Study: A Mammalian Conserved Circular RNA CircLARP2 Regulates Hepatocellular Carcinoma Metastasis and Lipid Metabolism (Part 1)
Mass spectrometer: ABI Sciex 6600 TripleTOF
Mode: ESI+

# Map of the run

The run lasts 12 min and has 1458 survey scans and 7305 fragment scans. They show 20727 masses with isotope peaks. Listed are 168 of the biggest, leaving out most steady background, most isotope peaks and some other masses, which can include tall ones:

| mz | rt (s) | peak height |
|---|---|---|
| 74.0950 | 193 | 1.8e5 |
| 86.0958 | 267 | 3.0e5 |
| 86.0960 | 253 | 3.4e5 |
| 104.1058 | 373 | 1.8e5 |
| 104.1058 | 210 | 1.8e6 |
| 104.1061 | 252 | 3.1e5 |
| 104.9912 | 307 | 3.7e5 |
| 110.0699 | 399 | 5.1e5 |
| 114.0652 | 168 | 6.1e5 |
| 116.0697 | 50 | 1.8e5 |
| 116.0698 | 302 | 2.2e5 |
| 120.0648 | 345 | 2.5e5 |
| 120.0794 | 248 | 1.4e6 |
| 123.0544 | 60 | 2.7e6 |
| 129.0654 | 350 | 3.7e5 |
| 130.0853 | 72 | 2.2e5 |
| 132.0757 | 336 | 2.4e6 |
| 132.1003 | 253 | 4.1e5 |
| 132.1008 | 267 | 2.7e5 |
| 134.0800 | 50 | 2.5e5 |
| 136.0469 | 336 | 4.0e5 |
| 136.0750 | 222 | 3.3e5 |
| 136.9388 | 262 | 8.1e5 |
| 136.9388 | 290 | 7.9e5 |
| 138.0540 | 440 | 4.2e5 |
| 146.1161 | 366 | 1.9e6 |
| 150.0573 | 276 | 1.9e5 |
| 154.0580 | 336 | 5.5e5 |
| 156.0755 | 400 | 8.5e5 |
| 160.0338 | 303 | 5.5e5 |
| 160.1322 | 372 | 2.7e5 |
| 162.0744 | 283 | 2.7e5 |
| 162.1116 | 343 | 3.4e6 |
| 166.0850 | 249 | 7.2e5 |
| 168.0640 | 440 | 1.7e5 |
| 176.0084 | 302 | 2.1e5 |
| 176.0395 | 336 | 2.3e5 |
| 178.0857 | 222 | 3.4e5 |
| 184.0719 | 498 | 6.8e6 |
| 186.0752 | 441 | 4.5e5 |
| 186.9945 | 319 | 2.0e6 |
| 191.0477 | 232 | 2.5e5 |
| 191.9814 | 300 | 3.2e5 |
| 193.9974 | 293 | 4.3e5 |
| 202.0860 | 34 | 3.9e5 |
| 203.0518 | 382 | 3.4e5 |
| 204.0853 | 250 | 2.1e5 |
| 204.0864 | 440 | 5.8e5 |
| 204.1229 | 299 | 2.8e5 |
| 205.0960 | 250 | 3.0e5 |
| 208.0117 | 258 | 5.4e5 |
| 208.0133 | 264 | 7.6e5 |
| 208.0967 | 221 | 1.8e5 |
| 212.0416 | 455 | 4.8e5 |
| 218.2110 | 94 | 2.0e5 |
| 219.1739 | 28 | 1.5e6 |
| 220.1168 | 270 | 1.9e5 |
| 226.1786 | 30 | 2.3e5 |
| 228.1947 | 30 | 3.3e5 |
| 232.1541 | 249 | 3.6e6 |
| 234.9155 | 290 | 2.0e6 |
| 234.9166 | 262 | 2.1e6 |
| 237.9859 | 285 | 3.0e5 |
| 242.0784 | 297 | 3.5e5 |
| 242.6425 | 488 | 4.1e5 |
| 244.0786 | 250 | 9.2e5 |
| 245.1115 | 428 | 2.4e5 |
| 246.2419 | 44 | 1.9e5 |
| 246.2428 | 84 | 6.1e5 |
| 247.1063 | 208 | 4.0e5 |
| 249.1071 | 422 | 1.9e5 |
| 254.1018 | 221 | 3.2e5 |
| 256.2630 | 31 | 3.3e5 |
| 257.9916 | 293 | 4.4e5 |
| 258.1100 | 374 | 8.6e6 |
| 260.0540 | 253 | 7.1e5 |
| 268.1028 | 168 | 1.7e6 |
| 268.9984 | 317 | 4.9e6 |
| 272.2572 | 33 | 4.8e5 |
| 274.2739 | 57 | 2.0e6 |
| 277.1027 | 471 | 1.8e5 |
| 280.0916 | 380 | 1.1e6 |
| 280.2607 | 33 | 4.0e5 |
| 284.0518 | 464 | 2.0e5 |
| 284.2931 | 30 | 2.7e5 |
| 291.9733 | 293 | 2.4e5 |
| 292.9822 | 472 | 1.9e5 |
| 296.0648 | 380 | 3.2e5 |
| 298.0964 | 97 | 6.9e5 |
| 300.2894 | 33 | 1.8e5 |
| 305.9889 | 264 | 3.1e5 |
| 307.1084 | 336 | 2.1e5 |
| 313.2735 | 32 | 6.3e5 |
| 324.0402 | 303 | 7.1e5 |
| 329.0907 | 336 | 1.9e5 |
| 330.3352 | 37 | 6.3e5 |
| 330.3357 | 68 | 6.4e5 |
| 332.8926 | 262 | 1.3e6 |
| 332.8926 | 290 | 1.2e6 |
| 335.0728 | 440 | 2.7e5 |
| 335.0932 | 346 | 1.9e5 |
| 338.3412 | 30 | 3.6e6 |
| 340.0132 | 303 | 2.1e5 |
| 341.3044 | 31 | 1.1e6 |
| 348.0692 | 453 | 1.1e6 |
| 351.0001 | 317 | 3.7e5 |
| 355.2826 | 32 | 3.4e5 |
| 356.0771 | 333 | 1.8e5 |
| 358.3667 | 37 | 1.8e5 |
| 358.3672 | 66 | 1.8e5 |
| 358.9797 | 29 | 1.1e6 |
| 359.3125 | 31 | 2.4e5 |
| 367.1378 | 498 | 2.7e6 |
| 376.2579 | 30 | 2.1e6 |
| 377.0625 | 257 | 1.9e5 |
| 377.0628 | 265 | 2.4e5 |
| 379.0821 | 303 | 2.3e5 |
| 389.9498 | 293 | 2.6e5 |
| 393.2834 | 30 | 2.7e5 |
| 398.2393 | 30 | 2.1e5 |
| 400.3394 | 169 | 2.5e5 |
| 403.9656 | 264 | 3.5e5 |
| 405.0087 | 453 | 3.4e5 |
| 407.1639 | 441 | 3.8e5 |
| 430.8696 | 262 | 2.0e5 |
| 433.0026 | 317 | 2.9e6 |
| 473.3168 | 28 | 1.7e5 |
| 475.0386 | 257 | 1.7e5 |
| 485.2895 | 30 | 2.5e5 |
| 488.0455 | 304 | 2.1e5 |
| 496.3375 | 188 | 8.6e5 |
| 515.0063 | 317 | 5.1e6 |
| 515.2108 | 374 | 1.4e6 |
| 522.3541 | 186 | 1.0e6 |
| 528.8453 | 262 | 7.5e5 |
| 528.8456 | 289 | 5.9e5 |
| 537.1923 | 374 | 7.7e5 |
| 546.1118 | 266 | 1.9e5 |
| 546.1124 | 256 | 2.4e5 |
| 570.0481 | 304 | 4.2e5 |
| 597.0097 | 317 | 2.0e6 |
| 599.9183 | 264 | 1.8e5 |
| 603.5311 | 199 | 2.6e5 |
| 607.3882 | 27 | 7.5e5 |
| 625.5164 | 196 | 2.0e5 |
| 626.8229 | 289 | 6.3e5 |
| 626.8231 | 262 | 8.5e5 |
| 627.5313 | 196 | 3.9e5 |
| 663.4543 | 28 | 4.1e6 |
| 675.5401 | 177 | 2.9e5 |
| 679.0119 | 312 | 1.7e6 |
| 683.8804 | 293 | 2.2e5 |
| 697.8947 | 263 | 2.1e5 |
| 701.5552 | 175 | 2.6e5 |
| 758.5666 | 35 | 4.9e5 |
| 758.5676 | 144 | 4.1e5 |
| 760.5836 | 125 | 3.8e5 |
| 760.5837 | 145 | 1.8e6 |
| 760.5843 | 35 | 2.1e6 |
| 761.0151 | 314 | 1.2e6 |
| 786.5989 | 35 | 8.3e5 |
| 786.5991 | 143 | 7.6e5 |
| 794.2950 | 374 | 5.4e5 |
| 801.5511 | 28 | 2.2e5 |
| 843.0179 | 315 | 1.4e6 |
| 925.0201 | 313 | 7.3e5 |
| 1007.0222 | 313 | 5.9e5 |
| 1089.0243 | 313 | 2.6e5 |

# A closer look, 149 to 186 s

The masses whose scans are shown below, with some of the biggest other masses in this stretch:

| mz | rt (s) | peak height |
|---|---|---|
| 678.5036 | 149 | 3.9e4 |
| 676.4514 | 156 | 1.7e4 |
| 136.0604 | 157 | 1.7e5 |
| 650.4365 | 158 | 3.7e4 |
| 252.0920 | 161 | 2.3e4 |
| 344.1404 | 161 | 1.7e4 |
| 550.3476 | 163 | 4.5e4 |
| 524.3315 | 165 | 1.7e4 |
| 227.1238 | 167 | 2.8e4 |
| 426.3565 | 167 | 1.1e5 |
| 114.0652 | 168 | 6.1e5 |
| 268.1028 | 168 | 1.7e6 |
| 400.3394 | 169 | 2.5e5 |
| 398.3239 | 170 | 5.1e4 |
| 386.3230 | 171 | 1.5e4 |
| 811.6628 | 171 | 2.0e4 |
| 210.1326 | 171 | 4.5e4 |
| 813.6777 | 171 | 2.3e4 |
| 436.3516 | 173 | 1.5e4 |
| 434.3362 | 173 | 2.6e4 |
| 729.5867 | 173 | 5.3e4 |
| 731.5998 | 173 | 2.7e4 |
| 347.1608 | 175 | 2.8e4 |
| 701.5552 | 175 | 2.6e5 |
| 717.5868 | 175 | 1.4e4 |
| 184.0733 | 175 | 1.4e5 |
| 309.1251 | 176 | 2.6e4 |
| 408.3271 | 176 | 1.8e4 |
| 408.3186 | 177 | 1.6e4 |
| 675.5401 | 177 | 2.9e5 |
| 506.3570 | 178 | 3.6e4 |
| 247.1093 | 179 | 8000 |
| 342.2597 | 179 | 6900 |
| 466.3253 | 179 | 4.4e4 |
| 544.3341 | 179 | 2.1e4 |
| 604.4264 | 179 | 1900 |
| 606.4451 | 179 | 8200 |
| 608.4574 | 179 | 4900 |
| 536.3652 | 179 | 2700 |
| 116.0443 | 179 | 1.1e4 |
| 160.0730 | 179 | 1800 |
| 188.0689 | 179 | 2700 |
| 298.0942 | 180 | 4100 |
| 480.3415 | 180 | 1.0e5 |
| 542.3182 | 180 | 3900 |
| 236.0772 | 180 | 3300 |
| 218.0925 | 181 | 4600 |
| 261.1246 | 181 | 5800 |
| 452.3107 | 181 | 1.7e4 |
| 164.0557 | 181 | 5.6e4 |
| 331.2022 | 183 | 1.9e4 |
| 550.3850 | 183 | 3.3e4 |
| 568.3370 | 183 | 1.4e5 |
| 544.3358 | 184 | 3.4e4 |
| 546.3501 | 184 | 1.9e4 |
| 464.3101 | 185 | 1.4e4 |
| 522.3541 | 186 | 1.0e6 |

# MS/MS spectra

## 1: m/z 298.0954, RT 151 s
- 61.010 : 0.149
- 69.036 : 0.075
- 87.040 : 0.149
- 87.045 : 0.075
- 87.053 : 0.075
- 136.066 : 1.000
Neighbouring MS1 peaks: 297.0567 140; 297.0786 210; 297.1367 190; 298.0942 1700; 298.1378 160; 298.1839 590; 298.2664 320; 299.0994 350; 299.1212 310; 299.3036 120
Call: [M+H]+ of C11H15N5O3S; probably 5'-methylthioadenosine, CSCC1OC(n2cnc3c(N)ncnc32)C(O)C1O or a near isomer. (p = 0.75).
Structure candidates for C11H15N5O3S [M+H]+, most likely first:
  5'-methylthioadenosine, CSCC1OC(n2cnc3c(N)ncnc32)C(O)C1O 44%
  other 56%
Peak formulas, by exact mass:
  61.010 C2H5S+

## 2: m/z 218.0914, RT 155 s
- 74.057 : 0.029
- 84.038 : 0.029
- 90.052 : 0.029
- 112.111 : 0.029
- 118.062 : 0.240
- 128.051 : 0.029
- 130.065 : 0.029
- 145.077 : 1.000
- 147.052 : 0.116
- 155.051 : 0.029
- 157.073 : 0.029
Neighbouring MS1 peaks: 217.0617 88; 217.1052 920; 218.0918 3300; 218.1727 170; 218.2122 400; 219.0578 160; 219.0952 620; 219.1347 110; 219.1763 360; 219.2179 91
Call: Tentative composition C11H12N3O2+. This spectrum alone may not be enough to confirm it. (p = 0.74).
Peak formulas, by exact mass:
  145.077 C9H9N2+

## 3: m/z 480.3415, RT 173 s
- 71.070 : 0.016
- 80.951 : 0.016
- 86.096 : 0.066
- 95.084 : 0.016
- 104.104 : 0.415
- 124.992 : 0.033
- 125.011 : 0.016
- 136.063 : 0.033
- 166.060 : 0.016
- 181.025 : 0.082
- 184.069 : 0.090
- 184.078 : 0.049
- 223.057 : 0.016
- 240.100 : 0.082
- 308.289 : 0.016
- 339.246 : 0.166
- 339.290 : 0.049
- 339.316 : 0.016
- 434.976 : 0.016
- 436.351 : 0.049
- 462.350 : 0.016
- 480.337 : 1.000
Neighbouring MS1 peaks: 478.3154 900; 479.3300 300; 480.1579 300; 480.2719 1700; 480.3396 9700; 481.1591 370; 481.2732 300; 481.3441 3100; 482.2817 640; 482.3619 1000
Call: Mass differences fit CO2 to 436.351. Fragments with one fitting formula: 86.096 C5H12N+.

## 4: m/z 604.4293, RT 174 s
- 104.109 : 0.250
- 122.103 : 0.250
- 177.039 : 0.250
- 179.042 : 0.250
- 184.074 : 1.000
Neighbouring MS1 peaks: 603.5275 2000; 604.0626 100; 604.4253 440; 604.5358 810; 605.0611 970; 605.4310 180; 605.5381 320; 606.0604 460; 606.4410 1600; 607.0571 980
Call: Probably PC O-24:2, C32H62NO7P, as [M+H]+. (p = 0.81) The spectrum may be mixed.

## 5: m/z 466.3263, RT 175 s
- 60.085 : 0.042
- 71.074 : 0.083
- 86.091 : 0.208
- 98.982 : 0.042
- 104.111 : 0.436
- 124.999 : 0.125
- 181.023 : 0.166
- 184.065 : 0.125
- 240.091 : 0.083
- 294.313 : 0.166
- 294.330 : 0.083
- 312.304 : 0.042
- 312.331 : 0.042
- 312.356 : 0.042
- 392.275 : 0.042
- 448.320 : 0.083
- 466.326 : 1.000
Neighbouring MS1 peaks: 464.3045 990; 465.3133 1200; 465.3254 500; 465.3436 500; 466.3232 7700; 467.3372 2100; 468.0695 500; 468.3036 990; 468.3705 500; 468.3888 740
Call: Composition C23H49NO6P+; not identified further. A better scan would help confirm this.

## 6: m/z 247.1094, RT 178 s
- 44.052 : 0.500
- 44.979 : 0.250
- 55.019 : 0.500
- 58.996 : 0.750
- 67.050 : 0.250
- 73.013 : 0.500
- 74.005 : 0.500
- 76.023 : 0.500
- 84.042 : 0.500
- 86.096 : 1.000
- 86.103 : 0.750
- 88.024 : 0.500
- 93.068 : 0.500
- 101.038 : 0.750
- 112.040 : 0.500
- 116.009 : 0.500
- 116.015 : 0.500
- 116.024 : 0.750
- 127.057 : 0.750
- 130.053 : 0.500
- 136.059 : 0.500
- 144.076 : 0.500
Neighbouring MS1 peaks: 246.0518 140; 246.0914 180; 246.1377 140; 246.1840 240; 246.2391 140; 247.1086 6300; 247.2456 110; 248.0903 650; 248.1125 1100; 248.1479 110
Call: Tentative composition C10H19N2O3S+. This spectrum alone may not be enough to confirm it. (p = 0.74).
Structure candidates for C10H18N2O3S [M+H]+, most likely first:
  Methionylproline, CSCCC(N)C(=O)N1CCCC1C(=O)O 44%
  other 56%
Peak formulas, by exact mass:
  44.979 CHS+
  55.019 C3H3O+
  58.996 C2H3S+
  74.005 C2H4NS+
  76.023 C2H6NS+
  86.096 C5H12N+
  101.038 C8H5+
  112.040 C5H6NO2+
  127.057 C7H11S+

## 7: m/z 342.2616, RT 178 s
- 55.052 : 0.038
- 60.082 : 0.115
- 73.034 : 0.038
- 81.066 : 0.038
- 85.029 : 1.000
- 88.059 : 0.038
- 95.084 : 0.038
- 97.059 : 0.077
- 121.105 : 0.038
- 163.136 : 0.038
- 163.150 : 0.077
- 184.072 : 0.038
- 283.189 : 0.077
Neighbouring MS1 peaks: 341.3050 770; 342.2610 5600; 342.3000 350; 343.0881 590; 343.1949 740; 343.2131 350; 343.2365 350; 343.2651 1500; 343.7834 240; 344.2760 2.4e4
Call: CAR 12:1, C19H35NO4, [M+H]+; acylcarnitine by its class-specific fragments.
Peak formulas, by exact mass:
  60.082 C3H10N+
  85.029 C4H5O2+
  283.189 C16H27O4+

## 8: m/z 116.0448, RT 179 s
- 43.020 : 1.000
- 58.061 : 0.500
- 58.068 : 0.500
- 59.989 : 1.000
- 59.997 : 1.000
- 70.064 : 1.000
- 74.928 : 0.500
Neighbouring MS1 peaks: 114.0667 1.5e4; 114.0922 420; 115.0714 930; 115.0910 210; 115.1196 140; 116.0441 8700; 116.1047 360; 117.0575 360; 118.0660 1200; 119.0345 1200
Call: Tentative composition C3H6N3O2+. Possibly formed in the source. Some main peaks are unassigned, so the spectrum may be mixed.

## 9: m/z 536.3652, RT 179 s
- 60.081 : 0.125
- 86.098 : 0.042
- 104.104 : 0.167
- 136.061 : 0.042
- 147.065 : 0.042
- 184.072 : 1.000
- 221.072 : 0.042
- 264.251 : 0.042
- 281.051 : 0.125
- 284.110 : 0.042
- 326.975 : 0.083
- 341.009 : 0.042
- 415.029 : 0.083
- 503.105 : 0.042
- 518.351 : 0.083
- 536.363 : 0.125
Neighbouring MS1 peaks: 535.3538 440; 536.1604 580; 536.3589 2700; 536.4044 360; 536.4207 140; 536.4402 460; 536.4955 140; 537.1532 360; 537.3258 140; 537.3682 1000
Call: Composition C27H55NO7P+; not identified further. (p = 0.92). Class: Glycerophospholipids. A better scan would help confirm this.
Peak formulas, by exact mass:
  60.081 C3H10N+
  86.098 C5H12N+
  136.061 C4H10NO4+
  147.065 C6H11O4+
  184.072 C5H15NO4P+

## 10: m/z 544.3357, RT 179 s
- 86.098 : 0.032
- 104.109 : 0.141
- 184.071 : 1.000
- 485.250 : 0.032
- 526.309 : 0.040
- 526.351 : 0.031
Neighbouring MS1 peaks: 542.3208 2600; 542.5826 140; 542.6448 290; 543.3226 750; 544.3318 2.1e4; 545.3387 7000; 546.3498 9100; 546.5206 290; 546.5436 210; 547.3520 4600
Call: Composition C26H52NNaO7P+; not identified further. (p = 0.98) Class: Glycerophospholipids. This ion alone may not settle the call.

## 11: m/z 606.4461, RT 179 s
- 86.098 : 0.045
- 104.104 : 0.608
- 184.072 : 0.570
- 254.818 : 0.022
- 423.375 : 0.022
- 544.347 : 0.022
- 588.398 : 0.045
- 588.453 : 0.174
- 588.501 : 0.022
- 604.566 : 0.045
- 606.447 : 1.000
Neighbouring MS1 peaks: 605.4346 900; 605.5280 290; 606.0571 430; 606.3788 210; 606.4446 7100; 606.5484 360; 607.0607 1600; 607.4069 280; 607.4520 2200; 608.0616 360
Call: Composition C32H65NO7P+; not identified further.

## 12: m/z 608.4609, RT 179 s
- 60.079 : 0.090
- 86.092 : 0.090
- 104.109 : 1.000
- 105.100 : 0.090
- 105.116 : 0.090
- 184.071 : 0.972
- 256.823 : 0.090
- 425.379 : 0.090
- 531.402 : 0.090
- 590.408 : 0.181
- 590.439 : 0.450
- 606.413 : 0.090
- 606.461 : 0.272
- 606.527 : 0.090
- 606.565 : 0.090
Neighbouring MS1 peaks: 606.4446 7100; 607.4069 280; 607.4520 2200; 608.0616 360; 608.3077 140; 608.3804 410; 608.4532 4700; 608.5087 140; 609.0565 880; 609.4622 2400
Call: Tentative composition C32H67NO7P+.

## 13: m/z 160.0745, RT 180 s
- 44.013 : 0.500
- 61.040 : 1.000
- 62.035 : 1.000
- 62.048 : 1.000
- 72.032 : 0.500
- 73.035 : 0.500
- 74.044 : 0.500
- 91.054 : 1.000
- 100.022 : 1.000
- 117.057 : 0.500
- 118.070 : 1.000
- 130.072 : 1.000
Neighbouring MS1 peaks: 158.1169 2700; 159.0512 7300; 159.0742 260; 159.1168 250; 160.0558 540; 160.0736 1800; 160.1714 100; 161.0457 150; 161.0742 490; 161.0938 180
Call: Tentative composition C10H10NO+. Possibly formed in the source. Some main peaks are unassigned, so the spectrum may be mixed.

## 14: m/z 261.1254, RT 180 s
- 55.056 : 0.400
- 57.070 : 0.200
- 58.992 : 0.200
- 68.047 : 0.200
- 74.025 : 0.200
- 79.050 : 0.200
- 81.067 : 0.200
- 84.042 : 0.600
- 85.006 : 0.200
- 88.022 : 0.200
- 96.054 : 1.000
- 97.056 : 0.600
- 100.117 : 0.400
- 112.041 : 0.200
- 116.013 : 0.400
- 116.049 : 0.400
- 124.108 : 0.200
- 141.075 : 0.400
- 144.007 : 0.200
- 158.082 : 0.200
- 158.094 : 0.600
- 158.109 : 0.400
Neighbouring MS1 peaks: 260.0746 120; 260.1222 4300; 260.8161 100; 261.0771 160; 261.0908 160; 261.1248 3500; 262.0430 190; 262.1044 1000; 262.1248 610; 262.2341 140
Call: Fragments with one fitting formula: 116.049 C8H6N+, 57.070 C4H9+.

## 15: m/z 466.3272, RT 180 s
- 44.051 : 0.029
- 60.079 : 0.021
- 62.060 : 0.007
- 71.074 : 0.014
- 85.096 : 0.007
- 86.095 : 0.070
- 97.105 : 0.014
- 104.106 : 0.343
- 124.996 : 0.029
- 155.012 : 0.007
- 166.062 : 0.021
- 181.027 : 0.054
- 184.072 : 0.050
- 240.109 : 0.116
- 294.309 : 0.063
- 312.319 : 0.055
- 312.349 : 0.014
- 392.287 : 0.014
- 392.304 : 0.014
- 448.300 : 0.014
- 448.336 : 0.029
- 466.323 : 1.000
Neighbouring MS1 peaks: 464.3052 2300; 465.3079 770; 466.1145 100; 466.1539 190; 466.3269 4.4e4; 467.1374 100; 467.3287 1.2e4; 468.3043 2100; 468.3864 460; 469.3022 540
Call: Candidate ion formulas, none certain: C25H44N3O5+, score 0.12. Fragments with one fitting formula: 104.106 C5H14NO+, 86.095 C5H12N+, 44.051 C2H6N+.

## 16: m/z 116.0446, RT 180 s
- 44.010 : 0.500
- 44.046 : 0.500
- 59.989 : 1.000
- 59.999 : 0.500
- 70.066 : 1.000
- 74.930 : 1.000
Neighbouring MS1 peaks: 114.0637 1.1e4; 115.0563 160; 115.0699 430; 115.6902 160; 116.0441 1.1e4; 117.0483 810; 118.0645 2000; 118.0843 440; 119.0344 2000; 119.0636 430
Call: Tentative composition C3H6N3O2+. Possibly formed in the source. Some main peaks are unassigned, so the spectrum may be mixed.

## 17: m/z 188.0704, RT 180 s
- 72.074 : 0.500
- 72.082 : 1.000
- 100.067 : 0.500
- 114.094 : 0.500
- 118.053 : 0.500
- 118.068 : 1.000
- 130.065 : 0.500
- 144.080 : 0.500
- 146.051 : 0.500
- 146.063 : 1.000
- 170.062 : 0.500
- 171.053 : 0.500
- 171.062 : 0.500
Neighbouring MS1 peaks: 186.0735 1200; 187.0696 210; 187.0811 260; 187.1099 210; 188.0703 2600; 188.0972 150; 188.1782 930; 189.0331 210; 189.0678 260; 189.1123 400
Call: Tentative composition C11H10NO2+. Possibly formed in the source. Some main peaks are unassigned, so the spectrum may be mixed.

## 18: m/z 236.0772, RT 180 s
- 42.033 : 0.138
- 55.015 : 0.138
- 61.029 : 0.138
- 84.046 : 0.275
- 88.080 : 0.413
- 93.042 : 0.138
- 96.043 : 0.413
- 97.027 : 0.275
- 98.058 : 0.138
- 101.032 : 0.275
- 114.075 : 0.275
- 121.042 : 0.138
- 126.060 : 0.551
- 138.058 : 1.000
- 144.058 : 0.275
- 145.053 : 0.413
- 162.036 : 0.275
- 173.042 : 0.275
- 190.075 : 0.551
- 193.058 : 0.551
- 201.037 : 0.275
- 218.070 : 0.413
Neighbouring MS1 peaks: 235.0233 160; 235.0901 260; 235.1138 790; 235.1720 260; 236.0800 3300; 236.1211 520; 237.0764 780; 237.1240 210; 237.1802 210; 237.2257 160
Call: Tentative composition C9H10N5O3+. This spectrum alone may not be enough to confirm it. Some main peaks are unassigned, so the spectrum may be mixed.

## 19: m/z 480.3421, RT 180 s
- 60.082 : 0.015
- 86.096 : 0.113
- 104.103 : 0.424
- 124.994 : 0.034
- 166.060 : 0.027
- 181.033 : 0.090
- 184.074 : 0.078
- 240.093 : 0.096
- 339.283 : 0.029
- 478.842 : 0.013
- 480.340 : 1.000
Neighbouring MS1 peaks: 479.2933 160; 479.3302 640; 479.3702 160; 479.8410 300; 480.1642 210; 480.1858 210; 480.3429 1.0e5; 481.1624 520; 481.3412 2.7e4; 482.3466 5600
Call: Composition C24H51NO6P+; not identified further. A better scan would help confirm this.

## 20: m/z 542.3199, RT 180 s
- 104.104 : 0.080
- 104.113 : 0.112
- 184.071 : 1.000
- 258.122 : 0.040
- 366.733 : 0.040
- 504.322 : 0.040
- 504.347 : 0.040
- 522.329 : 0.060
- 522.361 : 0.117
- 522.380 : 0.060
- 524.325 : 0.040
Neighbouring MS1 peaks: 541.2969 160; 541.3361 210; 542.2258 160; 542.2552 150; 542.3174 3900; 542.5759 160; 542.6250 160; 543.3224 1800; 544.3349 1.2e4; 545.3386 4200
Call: Composition C26H50NNaO7P+; not identified further. (p = 0.98) Class: Glycerophospholipids. This ion alone may not settle the call.

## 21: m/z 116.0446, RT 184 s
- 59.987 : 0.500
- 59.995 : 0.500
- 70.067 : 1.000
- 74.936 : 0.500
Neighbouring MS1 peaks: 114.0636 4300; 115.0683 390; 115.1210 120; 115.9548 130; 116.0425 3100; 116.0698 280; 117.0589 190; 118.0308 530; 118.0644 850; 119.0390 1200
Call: Tentative composition C3H6N3O2+. Possibly formed in the source. Some main peaks are unassigned, so the spectrum may be mixed.

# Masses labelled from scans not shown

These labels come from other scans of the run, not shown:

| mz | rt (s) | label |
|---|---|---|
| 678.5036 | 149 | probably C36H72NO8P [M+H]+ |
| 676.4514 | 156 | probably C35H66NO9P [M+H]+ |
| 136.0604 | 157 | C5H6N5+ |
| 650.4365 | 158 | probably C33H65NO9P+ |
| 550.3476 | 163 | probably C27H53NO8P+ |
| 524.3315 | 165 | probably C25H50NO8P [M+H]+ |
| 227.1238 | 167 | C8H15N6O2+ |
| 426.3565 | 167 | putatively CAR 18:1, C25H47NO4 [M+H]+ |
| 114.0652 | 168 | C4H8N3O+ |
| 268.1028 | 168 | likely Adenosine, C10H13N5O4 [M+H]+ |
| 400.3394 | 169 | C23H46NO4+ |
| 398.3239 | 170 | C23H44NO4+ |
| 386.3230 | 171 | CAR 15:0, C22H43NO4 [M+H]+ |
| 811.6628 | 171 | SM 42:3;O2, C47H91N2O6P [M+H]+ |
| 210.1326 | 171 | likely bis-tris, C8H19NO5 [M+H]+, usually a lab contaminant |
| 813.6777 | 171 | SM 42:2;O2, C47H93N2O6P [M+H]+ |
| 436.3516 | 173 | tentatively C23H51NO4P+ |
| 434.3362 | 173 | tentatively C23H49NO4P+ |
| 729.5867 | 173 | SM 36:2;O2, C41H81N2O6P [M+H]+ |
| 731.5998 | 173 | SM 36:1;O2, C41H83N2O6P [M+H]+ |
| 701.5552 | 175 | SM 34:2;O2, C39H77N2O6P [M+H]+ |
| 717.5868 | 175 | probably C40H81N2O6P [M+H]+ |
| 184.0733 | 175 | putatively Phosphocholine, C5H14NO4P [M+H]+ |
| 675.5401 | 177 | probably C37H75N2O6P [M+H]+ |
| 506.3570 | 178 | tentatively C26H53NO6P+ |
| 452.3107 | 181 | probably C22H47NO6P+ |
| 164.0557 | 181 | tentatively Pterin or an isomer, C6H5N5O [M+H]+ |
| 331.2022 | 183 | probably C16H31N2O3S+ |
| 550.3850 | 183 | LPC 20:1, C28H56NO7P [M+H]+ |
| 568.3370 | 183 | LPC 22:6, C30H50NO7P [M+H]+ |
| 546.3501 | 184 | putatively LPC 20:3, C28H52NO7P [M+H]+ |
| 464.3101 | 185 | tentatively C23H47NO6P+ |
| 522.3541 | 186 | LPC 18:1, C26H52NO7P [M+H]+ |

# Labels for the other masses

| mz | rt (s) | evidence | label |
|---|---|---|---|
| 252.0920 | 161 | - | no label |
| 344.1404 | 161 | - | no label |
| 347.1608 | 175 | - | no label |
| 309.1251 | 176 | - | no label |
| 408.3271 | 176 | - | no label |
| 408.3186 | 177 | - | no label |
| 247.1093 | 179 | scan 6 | tentatively C10H19N2O3S+ |
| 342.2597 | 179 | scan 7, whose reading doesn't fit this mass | no label |
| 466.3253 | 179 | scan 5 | probably C23H49NO6P+ |
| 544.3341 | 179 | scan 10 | probably C26H52NNaO7P+ |
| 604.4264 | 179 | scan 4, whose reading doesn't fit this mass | no label |
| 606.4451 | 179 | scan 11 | probably C32H65NO7P+ |
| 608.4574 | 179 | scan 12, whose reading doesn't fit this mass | no label |
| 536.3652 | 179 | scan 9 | probably C27H55NO7P+ |
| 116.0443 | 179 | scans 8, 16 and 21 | tentatively C3H6N3O2+ (the spectrum may be mixed) |
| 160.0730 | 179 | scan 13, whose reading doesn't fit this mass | no label |
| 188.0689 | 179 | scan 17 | tentatively C11H10NO2+ (the spectrum may be mixed) |
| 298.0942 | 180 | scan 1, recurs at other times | likely 5'-methylthioadenosine or an isomer, C11H15N5O3S [M+H]+ (perhaps background, or a peak's tail) |
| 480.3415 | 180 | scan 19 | probably C24H51NO6P+ |
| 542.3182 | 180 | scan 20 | probably C26H50NNaO7P+ |
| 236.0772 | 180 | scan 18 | tentatively C9H10N5O3+ (the spectrum may be mixed) |
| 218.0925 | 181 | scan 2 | tentatively C11H12N3O2+ |
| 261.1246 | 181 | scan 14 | no label |
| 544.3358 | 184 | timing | probably [M+Na]+ of the molecule that gives 522.3541 (LPC 18:1) |

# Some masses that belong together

- At 186 s, 2 masses probably come from one molecule, LPC 18:1 (C26H52NO7P): 522.3541 [M+H]+ and 544.3358 [M+Na]+.